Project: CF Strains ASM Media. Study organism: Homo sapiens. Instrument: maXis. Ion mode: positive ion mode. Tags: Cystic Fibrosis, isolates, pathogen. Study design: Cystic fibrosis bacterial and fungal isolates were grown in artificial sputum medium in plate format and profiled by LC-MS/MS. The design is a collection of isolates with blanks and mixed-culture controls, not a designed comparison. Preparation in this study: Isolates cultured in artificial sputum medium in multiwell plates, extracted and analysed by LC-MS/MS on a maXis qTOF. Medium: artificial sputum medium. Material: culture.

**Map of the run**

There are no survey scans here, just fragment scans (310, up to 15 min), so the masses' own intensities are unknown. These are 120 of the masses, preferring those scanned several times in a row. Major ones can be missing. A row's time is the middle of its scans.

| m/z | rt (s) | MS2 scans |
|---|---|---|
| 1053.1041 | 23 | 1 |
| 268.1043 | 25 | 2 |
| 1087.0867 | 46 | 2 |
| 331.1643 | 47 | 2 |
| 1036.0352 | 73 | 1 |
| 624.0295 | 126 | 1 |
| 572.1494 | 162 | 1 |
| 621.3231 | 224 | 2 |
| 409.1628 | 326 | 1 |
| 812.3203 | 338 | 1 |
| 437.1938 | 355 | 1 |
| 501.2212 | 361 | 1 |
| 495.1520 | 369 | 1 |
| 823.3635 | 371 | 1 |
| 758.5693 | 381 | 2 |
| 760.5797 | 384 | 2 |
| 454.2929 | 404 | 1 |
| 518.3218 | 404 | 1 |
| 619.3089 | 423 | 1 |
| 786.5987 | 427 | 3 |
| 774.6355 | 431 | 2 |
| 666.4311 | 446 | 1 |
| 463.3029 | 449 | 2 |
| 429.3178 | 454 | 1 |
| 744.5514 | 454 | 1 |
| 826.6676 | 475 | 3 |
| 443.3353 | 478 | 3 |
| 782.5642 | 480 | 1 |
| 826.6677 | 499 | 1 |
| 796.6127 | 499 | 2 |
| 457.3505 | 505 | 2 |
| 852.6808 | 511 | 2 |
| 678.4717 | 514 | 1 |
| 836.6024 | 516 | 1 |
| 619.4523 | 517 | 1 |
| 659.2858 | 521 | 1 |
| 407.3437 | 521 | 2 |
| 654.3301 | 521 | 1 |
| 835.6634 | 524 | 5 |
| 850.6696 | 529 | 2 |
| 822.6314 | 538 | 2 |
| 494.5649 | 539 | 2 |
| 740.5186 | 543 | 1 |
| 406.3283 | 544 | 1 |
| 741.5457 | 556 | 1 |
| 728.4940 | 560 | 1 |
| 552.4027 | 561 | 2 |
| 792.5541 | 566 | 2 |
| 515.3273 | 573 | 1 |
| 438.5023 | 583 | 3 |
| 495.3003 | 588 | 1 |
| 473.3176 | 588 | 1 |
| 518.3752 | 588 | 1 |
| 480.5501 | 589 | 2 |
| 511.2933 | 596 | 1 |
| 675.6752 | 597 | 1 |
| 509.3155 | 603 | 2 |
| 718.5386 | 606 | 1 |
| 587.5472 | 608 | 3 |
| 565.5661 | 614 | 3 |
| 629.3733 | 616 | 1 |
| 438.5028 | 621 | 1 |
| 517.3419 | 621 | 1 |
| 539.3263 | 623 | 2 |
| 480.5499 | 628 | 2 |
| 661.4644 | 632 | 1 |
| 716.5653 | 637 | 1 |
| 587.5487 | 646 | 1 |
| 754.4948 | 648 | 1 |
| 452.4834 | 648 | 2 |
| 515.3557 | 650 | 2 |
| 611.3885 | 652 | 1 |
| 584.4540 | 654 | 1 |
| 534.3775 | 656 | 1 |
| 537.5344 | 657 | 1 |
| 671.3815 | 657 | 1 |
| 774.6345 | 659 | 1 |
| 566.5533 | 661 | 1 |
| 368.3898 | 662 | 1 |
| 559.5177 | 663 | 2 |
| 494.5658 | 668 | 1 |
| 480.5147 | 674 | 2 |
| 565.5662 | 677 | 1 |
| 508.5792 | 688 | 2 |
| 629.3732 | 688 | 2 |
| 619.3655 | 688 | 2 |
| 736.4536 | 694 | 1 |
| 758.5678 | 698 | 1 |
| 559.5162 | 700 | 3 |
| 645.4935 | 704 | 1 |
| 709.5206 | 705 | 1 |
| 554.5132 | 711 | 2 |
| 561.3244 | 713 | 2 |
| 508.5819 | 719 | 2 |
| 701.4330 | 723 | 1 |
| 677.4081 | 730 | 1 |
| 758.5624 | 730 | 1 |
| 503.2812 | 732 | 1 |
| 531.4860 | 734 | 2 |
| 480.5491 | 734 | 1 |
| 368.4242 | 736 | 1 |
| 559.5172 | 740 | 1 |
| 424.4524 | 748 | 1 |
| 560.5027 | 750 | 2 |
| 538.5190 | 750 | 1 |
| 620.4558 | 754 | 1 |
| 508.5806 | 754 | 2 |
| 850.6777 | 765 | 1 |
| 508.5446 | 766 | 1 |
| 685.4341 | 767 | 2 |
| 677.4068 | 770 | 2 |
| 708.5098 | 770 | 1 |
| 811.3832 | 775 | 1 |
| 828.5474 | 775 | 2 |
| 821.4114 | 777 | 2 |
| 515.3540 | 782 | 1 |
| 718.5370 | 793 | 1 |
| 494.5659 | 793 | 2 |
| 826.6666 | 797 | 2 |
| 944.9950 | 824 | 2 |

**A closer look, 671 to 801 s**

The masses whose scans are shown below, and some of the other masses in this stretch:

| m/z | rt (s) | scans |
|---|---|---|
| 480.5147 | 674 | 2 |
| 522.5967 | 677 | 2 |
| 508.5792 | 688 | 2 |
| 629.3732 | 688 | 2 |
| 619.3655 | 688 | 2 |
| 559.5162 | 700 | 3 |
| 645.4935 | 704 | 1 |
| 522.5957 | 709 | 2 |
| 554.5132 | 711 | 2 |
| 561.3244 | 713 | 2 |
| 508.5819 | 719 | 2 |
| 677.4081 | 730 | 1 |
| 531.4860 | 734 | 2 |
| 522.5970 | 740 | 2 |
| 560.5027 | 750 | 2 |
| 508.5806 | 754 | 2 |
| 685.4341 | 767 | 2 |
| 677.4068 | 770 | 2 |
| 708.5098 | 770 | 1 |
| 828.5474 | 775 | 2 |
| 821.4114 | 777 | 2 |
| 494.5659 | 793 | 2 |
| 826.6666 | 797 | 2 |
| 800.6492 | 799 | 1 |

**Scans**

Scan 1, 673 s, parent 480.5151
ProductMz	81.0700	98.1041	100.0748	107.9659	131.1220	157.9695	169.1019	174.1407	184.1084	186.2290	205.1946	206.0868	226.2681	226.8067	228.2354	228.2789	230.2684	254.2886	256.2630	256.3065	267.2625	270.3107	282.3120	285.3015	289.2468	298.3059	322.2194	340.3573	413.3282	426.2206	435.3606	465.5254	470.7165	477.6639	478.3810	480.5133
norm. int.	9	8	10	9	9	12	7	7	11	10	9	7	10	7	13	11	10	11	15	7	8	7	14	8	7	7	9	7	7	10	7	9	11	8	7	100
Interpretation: Best ion formula, uncertain: C32H66NO+. This scan alone may not settle the call.

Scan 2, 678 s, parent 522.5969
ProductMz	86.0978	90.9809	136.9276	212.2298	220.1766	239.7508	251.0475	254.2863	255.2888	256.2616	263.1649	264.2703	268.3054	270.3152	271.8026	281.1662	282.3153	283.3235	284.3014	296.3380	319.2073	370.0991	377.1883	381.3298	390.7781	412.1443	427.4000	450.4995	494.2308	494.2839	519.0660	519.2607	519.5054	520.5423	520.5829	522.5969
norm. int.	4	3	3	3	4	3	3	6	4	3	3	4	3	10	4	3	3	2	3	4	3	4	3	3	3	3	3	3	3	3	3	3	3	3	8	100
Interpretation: Best ion formula, uncertain: C36H76N+.

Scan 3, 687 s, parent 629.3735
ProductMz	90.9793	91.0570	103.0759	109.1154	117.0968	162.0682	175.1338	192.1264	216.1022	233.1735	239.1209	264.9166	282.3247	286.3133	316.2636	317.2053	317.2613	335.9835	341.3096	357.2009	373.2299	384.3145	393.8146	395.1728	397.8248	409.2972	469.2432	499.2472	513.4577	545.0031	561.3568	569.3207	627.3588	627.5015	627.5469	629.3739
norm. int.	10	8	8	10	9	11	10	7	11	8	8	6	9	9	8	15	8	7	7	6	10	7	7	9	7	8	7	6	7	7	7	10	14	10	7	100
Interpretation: Best ion formula, uncertain: C38H55NaO4P+. Another ion of the same compound would help confirm this.

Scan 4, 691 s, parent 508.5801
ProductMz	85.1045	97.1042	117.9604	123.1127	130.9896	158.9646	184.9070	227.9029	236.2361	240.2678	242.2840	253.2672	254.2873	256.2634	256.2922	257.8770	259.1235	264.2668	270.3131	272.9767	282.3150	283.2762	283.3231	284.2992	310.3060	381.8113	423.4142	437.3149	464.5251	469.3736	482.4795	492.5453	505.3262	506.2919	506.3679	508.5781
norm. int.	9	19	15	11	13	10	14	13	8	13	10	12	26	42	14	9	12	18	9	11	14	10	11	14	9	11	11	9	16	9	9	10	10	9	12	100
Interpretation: Best ion formula, uncertain: C35H74N+. This scan alone may not settle the call. Much of the strong signal is not assigned to this ion.

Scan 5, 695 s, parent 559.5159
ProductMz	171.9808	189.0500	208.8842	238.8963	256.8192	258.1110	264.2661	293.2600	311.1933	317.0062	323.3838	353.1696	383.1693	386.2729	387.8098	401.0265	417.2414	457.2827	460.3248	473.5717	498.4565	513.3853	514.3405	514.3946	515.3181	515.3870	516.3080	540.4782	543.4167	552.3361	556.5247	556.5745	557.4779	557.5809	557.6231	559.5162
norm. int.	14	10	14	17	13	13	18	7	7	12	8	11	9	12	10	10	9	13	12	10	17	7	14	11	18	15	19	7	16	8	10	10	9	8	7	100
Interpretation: Best ion formula, uncertain: C34H68N2NaO2+. Another ion of the same compound would help confirm this. Much of the strong signal is not assigned to this ion.

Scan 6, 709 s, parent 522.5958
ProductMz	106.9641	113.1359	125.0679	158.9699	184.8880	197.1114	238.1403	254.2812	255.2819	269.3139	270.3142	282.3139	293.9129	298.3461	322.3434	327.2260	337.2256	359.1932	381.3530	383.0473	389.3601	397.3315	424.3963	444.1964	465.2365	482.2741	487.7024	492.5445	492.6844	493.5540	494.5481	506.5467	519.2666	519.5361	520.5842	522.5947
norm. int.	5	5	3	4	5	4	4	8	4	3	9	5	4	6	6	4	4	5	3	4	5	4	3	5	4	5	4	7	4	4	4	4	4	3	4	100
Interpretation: Best ion formula, uncertain: C36H76N+.

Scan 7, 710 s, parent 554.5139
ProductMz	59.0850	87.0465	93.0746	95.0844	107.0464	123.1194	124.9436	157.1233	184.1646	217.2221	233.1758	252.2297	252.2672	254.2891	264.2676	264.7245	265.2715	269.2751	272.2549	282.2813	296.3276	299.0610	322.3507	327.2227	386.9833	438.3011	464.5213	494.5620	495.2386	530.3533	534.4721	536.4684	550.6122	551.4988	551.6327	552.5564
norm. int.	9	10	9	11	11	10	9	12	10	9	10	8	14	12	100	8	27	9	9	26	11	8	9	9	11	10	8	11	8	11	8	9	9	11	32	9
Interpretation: Likely formula C34H67NO4 ([M+H]+, ion C34H68NO4+). Confidence 0.79.
Assigned peaks:
59.0850 = C4H11+
95.0844 = C7H11+
157.1233 = C9H17O2+
233.1758 = C12H25O4+
252.2672 = C17H34N+
264.2676 = C18H34N+
282.2813 = C18H36NO+
464.5213 = C32H66N+ (loss of C2H2O4)

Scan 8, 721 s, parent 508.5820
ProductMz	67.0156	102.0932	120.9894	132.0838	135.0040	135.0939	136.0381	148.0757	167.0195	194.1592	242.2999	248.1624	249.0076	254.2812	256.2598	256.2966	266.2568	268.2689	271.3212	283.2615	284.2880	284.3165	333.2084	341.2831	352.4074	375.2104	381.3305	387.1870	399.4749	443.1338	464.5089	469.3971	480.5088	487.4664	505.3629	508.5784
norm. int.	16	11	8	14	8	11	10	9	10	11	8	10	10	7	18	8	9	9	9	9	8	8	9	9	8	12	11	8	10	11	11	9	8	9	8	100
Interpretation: Best ion formula, uncertain: C35H74N+. This scan alone may not settle the call. Much of the strong signal is not assigned to this ion.

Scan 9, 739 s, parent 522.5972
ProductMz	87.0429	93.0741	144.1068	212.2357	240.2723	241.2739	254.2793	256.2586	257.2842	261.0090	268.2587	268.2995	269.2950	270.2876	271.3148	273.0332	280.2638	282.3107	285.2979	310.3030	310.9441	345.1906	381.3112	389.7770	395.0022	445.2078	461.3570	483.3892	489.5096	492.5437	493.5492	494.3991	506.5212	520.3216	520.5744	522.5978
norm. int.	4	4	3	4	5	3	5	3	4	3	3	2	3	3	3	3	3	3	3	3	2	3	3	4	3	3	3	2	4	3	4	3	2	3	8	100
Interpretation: Best ion formula, uncertain: C36H76N+.

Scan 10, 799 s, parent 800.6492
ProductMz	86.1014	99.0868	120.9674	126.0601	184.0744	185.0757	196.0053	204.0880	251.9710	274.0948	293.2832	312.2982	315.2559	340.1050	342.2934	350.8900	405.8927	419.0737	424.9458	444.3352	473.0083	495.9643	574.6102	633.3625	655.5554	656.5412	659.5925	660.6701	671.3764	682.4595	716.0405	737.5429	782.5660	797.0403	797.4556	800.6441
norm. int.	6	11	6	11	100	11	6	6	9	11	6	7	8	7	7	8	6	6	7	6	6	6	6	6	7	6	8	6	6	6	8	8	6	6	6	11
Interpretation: [M+H]+ of PC O-38:2, C46H90NO7P (rule-based lipid annotation).
Assigned peaks:
120.9674 = C2H2O4P+
293.2832 = C20H37O+
800.6441 = C46H91NO7P+ (precursor)

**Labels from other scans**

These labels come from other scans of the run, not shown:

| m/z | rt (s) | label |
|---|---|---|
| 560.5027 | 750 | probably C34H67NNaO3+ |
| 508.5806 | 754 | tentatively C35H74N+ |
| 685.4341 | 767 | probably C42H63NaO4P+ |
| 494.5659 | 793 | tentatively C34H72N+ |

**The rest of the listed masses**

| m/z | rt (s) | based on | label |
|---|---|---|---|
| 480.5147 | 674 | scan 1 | tentatively C32H66NO+ |
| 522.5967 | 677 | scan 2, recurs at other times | tentatively C36H76N+ (perhaps background, or a peak's tail) |
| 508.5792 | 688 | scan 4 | tentatively C35H74N+ (the spectrum may be mixed) |
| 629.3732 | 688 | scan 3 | tentatively C38H55NaO4P+ |
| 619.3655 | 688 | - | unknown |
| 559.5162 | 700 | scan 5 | tentatively C34H68N2NaO2+ (the spectrum may be mixed) |
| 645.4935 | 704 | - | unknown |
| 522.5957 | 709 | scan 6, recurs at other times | tentatively C36H76N+ (perhaps background, or a peak's tail) |
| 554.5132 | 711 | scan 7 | probably C34H67NO4 [M+H]+ |
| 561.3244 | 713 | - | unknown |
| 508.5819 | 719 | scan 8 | tentatively C35H74N+ (the spectrum may be mixed) |
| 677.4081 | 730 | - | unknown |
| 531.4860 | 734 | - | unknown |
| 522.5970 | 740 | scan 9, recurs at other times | tentatively C36H76N+ (perhaps background, or a peak's tail) |
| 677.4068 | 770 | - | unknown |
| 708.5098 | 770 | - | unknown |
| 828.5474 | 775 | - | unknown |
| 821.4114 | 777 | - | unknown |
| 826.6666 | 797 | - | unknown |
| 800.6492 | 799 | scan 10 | PC O-38:2, C46H90NO7P [M+H]+ |